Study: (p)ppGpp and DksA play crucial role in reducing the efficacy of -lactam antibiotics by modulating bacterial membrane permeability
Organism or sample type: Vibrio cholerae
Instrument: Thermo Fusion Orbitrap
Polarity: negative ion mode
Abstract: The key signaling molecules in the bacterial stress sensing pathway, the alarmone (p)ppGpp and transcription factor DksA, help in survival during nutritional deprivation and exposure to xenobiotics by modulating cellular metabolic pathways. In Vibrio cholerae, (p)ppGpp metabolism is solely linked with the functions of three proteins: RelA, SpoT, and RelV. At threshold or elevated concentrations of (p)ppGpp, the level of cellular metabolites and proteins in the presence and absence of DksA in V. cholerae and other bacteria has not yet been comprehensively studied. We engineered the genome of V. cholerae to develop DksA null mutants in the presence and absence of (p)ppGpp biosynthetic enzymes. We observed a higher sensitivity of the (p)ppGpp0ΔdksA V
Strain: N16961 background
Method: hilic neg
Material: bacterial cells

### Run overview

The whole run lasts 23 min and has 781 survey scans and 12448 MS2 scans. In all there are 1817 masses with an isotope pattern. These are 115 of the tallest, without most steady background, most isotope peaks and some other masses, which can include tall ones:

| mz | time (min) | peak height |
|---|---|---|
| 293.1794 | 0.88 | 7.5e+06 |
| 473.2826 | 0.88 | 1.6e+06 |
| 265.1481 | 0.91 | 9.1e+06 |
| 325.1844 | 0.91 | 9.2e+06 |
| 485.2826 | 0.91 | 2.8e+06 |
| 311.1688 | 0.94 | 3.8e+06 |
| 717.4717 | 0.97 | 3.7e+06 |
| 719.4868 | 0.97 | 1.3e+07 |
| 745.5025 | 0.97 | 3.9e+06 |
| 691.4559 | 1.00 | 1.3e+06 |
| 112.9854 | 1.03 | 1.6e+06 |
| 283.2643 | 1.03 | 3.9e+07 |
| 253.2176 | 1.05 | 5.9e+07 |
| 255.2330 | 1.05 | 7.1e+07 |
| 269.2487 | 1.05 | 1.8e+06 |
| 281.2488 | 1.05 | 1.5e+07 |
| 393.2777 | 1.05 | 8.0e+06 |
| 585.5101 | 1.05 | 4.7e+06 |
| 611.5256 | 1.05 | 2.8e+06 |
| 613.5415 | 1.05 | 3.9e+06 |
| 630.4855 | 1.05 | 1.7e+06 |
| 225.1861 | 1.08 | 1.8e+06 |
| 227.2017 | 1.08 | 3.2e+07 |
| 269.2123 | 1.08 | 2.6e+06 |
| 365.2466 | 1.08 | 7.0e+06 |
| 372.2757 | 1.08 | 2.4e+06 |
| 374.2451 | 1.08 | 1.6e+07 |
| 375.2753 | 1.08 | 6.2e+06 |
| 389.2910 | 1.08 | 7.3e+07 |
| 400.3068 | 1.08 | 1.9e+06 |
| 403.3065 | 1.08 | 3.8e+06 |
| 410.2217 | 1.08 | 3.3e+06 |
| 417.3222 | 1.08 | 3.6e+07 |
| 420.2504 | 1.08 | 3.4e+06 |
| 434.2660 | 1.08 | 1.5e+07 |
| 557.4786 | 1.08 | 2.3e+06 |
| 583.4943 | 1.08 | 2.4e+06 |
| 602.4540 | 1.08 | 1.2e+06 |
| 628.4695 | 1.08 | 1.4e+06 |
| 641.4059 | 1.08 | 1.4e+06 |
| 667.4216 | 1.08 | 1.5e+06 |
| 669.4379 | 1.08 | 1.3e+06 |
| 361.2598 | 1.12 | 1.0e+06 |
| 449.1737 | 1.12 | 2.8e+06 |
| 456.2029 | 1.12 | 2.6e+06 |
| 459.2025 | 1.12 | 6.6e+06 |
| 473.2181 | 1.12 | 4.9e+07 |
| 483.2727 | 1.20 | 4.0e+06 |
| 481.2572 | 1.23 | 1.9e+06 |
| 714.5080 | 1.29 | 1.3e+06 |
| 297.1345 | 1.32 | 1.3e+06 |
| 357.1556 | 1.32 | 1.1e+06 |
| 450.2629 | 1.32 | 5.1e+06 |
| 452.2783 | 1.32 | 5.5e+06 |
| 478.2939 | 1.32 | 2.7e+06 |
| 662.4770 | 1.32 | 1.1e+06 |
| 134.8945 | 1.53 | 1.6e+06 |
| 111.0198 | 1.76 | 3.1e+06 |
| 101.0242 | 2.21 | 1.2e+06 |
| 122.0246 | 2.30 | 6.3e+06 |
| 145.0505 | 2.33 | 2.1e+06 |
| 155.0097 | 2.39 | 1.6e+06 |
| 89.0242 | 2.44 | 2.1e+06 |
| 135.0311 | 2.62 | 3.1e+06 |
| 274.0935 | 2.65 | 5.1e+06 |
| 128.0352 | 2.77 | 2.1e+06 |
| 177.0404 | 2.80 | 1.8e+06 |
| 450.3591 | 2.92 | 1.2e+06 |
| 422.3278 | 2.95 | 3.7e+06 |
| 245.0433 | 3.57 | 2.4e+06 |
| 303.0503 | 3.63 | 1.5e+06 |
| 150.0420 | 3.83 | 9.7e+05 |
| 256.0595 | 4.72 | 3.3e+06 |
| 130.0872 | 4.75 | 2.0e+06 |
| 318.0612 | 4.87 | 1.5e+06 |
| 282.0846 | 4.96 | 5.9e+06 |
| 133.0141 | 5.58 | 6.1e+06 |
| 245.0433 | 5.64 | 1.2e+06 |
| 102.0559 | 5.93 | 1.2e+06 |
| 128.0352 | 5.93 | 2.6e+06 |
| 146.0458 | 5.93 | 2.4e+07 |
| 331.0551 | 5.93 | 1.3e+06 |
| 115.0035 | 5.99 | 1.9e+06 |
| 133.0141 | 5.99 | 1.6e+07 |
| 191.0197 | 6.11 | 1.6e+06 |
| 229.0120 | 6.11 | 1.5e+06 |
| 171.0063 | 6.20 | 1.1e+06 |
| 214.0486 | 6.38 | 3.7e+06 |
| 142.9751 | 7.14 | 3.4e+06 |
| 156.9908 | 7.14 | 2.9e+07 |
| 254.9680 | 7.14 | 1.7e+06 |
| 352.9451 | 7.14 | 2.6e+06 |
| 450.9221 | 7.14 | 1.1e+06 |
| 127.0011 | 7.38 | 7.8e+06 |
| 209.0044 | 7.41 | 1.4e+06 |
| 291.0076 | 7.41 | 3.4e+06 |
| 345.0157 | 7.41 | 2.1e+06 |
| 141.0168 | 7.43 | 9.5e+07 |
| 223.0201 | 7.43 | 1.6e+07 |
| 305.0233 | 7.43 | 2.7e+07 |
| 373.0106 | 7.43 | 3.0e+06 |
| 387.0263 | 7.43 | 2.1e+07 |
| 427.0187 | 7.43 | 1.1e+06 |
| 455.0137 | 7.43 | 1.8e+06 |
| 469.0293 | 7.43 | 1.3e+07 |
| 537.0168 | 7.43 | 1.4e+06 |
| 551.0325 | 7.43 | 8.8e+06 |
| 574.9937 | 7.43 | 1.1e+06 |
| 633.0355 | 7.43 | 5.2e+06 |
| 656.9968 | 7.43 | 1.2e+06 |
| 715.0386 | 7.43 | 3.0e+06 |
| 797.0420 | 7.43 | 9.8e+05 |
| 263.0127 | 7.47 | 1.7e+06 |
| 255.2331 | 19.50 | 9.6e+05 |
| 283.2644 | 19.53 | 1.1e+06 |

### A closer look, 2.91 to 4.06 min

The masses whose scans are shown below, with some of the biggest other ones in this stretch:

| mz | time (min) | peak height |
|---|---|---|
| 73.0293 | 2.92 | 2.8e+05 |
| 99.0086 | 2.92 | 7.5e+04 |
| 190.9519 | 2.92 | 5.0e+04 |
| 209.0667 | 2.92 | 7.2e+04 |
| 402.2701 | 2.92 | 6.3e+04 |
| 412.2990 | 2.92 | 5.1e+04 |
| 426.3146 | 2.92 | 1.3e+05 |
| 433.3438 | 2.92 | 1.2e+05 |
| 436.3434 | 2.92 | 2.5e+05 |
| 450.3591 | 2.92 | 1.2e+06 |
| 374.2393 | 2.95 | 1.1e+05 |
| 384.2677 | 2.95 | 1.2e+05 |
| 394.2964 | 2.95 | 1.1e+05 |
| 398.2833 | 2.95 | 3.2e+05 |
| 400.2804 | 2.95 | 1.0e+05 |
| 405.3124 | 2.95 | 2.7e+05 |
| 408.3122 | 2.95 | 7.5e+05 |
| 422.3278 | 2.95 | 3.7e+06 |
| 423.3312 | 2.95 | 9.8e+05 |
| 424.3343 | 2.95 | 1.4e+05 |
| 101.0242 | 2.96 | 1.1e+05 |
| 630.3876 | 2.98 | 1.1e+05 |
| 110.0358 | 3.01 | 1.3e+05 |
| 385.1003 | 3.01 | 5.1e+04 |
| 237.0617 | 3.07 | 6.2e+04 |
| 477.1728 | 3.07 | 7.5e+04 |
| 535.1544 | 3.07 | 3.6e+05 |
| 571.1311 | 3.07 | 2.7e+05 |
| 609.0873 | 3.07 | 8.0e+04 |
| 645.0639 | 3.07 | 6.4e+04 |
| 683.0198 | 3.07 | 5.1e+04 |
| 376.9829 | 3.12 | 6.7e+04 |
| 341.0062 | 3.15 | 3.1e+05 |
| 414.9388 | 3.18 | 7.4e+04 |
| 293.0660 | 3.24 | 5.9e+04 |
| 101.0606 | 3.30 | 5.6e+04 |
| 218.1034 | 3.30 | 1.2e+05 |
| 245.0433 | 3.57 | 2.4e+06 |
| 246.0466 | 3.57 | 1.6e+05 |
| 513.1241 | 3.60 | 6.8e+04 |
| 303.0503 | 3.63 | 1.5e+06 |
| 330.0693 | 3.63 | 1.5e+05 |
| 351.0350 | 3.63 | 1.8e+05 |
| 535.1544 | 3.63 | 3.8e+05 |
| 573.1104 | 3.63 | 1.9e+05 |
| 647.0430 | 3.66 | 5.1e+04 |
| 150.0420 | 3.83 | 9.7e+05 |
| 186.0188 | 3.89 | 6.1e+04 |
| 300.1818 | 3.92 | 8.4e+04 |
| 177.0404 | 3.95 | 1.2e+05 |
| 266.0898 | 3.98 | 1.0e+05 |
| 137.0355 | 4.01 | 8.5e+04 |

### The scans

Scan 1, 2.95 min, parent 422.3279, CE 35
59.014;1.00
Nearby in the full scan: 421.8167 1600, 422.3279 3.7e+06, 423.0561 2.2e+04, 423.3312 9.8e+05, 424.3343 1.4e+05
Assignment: Tentative composition C25H44NO4-. A better scan would help confirm this.
Fragment ions:
59.014 C2H3O2-

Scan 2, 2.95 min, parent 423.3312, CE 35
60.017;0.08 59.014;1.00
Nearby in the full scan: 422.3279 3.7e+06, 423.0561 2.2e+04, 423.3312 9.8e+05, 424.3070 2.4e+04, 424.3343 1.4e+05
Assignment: Tentative composition C25H44NO4-. The selected precursor is its M+1 isotope peak.

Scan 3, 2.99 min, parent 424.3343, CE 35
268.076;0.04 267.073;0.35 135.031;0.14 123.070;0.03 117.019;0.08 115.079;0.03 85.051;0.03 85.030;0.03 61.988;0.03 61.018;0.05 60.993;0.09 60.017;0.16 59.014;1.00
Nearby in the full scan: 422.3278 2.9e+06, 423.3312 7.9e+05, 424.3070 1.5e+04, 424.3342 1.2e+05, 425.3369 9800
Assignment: No formula scored well. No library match.

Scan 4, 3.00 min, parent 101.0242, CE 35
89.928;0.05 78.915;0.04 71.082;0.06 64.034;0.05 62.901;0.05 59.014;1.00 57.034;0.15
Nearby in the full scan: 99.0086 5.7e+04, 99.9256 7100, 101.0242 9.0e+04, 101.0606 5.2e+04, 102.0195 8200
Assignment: Composition C4H5O3-; not identified further.
Fragment ions:
57.034 C3H5O-
59.014 C2H3O2-

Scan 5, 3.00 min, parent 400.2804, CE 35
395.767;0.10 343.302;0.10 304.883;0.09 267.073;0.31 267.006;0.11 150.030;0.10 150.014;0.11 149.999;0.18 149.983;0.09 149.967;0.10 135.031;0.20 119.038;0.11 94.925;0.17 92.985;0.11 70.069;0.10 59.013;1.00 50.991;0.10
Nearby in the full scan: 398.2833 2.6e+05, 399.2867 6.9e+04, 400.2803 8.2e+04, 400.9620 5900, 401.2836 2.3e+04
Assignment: No formula scored well. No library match.

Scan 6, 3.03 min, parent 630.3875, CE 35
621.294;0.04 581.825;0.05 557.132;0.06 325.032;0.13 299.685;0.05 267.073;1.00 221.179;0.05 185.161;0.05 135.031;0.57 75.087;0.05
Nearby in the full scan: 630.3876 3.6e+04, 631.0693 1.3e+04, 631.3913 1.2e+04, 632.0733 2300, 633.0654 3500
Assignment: No formula scored well. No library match.

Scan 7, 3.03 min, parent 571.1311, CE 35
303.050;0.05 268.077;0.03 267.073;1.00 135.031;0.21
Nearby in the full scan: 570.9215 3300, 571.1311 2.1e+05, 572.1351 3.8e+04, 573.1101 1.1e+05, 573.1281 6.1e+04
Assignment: Composition C20H24ClN8O10-; not identified further. Another ion of the same compound would help confirm this.
Fragment ions:
135.031 C5H3N4O-

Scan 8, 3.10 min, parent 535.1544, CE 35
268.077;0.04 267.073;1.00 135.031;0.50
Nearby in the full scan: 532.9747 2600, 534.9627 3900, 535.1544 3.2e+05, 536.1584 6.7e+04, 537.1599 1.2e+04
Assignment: Composition C20H23N8O10-; not identified further. Class: Purine nucleosides.
Fragment ions:
135.031 C5H3N4O-

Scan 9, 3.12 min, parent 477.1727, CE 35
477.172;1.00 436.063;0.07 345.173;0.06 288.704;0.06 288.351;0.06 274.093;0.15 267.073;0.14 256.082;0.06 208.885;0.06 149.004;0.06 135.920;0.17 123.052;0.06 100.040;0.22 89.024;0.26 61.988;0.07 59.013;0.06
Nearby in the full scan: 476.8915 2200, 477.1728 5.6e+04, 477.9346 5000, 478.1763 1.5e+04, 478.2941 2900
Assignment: Composition C19H29N2O12-; not identified further. A better scan would help confirm this.
Fragment ions:
59.013 C2H3O2-
89.024 C3H5O3-
100.040 C4H6NO2-
256.082 C11H14NO6-
274.093 C11H16NO7-
477.172 C19H29N2O12- (precursor)

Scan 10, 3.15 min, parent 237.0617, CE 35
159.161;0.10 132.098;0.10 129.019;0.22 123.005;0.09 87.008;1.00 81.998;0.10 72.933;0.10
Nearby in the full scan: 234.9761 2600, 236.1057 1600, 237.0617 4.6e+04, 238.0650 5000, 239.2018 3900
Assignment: C8H13O8-; most likely C8H14O8 as [M-H]-. No structure assigned.
Chance of each structure for C8H14O8 [M-H]-:
O=C(O)C(=O)CC(O)C(O)C(O)C(O)CO, p=41%
3-Deoxy-manno-oct-2-ulosonic acid, O=C(O)C1(O)CC(O)C(O)C(C(O)CO)O1, p=23%
1,2,3,6,7,8-hexahydroxyoctane-4,5-dione, O=C(C(=O)C(O)C(O)CO)C(O)C(O)CO, p=8%
none of these, p=28%
Fragment ions:
87.008 C3H3O3-
129.019 C5H5O4-

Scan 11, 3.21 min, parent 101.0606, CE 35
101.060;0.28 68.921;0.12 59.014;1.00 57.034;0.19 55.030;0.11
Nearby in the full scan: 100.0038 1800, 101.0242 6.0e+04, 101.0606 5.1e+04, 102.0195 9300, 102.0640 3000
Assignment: Composition C5H9O2-; not identified further.
Fragment ions:
57.034 C3H5O-
59.014 C2H3O2-
101.060 C5H9O2- (precursor)

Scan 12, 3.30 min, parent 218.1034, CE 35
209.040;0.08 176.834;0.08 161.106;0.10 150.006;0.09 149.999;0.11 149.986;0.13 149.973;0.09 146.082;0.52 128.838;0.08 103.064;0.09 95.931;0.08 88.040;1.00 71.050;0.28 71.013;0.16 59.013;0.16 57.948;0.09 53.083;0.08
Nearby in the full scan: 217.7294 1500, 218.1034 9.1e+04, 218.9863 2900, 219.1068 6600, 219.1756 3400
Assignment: C9H17NO5, seen as [M-H]-; assigned to pantothenic acid, CC(C)(CO)C(O)C(=O)NCCC(=O)O. Class: Organooxygen compounds.
Chance of each structure for C9H17NO5 [M-H]-:
pantothenic acid, CC(C)(CO)C(O)C(=O)NCCC(=O)O, p=91%
none of these, p=9%
Fragment ions:
59.013 C2H3O2- acetate or sugar cross-ring ion
71.013 C3H3O2-
71.050 C4H7O-
88.040 C3H6NO2-
146.082 C6H12NO3-

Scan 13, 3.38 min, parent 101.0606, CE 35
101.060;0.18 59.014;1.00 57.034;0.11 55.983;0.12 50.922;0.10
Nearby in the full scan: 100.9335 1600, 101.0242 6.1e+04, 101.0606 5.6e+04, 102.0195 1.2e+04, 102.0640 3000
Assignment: C5H9O2-; most likely C5H10O2 as [M-H]-. No structure assigned.
Chance of each structure for C5H10O2 [M-H]-:
Propyl acetate, CCCOC(C)=O, p=10%
Isopropyl acetate, CC(=O)OC(C)C, p=6%
Methyl butyrate, CCCC(=O)OC, p=4%
none of these, p=80%
Fragment ions:
57.034 C3H5O-
59.014 C2H3O2-
101.060 C5H9O2- (precursor)

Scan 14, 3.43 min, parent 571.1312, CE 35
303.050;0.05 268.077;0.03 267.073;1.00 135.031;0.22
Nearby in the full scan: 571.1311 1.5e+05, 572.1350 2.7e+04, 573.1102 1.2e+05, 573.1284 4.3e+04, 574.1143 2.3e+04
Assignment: Composition C20H24ClN8O10-; not identified further. Another ion of the same compound would help confirm this.
Fragment ions:
135.031 C5H3N4O-

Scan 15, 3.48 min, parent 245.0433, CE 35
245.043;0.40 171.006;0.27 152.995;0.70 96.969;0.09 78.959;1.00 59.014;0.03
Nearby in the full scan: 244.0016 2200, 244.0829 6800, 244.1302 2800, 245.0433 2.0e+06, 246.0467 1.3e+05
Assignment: Composition C6H14O8P-; not identified further.
Fragment ions:
78.959 O3P-
96.969 H2O4P-
152.995 C3H6O5P-
171.006 C3H8O6P-
245.043 C6H14O8P- (precursor)

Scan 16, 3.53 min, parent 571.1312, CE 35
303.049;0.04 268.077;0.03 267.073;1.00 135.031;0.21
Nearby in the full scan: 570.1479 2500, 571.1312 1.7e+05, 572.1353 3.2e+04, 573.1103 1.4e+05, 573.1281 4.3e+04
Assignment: Composition C20H24ClN8O10-; not identified further. Another ion of the same compound would help confirm this.
Fragment ions:
135.031 C5H3N4O-

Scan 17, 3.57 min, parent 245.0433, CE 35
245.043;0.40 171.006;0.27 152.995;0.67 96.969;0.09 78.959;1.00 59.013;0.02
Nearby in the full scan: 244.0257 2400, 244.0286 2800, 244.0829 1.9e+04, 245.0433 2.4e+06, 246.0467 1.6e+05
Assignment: Composition C6H14O8P-; not identified further.
Fragment ions:
78.959 O3P-
96.969 H2O4P-
152.995 C3H6O5P-
171.006 C3H8O6P-
245.043 C6H14O8P- (precursor)

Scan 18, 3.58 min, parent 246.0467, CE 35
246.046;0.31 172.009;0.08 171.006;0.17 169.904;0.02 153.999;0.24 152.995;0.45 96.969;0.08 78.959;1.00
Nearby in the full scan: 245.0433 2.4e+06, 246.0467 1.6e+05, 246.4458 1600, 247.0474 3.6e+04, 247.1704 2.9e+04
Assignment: [M-H]- of C6H15O8P; best candidate, uncertain: glycero-3-phospho-(1'-glycerol), O=P(O)(OCC(O)CO)OCC(O)CO. The selected precursor is its M+1 isotope peak.

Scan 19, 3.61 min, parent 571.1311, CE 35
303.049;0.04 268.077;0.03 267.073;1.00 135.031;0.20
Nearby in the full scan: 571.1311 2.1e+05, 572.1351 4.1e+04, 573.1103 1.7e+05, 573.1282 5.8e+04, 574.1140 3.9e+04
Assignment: Composition C20H24ClN8O10-; not identified further. Another ion of the same compound would help confirm this.
Fragment ions:
135.031 C5H3N4O-

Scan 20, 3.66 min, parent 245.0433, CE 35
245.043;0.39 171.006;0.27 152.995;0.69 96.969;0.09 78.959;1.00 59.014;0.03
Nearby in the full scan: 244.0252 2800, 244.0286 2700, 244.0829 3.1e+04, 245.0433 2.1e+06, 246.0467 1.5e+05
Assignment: Composition C6H14O8P-; not identified further.
Fragment ions:
78.959 O3P-
96.969 H2O4P-
152.995 C3H6O5P-
171.006 C3H8O6P-
245.043 C6H14O8P- (precursor)

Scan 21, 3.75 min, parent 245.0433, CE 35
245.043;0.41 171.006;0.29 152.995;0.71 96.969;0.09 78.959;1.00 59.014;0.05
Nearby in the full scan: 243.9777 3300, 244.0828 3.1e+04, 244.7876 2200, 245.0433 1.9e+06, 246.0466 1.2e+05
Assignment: Composition C6H14O8P-; not identified further.
Fragment ions:
59.014 C2H3O2-
78.959 O3P-
96.969 H2O4P-
152.995 C3H6O5P-
171.006 C3H8O6P-
245.043 C6H14O8P- (precursor)

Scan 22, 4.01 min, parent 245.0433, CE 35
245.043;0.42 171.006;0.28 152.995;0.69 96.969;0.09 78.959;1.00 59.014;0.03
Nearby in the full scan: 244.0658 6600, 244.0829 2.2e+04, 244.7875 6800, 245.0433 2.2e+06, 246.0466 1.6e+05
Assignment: Composition C6H14O8P-; not identified further.
Fragment ions:
78.959 O3P-
96.969 H2O4P-
152.995 C3H6O5P-
171.006 C3H8O6P-
245.043 C6H14O8P- (precursor)

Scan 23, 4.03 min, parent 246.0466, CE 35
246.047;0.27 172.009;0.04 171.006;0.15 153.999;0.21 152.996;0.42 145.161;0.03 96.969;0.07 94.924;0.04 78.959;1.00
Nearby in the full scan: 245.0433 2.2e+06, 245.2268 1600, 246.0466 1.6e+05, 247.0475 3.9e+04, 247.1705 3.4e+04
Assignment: [M-H]- of C6H15O8P; best candidate, uncertain: glycero-3-phospho-(1'-glycerol), O=P(O)(OCC(O)CO)OCC(O)CO. The selected precursor is its M+1 isotope peak.

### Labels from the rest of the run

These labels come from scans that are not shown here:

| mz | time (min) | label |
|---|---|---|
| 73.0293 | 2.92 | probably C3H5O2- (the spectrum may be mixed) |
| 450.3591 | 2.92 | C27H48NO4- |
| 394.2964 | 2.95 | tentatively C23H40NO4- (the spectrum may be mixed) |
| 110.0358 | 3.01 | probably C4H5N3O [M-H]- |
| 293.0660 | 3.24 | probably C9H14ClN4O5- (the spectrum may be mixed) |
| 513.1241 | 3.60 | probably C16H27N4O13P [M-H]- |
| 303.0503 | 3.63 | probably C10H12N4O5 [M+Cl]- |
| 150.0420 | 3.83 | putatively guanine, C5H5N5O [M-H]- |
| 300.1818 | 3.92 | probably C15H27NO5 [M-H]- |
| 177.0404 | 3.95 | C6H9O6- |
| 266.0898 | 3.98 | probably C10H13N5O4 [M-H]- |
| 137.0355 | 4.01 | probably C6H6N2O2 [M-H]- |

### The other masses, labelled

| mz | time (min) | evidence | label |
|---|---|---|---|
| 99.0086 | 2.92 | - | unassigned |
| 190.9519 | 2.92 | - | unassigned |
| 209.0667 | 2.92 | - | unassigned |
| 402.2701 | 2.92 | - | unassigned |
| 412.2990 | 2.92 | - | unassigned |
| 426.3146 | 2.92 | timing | probably [M+Cl]- of the molecule that gives 450.3591 (C25H45NO2) |
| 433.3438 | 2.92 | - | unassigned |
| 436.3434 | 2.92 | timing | probably [M+HCOO]- of the molecule that gives 450.3591 (C25H45NO2) |
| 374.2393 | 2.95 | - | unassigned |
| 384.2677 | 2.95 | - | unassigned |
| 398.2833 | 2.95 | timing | probably [M+Cl]- of the molecule that gives 422.3278 (tentatively C23H41NO2) |
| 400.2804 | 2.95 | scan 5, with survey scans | probably an isotope peak of 398.2833 |
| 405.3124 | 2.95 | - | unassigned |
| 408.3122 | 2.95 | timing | probably [M+HCOO]- of the molecule that gives 422.3278 (tentatively C23H41NO2) |
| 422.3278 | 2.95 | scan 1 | tentatively C25H44NO4-, which with 408.3122 and 398.2833 fits [M+CH3COO]- of C23H41NO2 |
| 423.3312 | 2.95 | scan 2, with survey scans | probably an isotope peak of 422.3278 |
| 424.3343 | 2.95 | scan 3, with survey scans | probably an isotope peak of 422.3278 |
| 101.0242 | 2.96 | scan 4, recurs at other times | C4H5O3- (perhaps background, or a peak's tail) |
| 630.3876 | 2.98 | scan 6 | unassigned |
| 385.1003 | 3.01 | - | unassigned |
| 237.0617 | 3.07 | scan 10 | probably C8H14O8 [M-H]- |
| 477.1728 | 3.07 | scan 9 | probably C19H29N2O12- |
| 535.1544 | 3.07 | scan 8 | C20H23N8O10- |
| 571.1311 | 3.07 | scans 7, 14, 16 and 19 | probably C20H24ClN8O10- |
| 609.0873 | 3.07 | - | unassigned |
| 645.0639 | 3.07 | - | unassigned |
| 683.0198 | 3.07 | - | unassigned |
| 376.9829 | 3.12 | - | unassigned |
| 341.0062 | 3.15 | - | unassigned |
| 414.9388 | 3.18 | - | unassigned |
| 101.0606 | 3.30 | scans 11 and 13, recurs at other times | probably C5H10O2 [M-H]- (perhaps background, or a peak's tail) |
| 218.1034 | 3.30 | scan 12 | pantothenic acid, C9H17NO5 [M-H]- |
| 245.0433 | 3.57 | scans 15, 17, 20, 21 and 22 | C6H14O8P- |
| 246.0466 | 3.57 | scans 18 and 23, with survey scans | probably an isotope peak of 245.0433 |
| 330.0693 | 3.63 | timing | probably [M+NO3]- of the molecule that gives 303.0503 (C10H12N4O5) |
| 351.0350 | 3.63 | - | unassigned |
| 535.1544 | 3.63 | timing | probably [2M-H]- of the molecule that gives 303.0503 (C10H12N4O5) |
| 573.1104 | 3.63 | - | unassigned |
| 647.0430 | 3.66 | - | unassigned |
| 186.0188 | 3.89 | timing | probably [M+Cl]- of the molecule that gives 150.0420 (putatively guanine) |

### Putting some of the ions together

- At 2.92 min, 3 masses probably come from one molecule, C25H45NO2: 450.3591 [M+CH3COO]-, 436.3434 [M+HCOO]- and 426.3146 [M+Cl]-.
- At 2.95 min, 3 masses probably come from one molecule, C23H41NO2: 422.3278 [M+CH3COO]-, 408.3122 [M+HCOO]- and 398.2833 [M+Cl]-.
- At 3.63 min, 3 masses probably come from one molecule, C10H12N4O5: 303.0503 [M+Cl]-, 330.0693 [M+NO3]- and 535.1544 [2M-H]-.
- At 3.83 min, 2 masses probably come from one molecule, putatively guanine (C5H5N5O): 150.0420 [M-H]- and 186.0188 [M+Cl]-.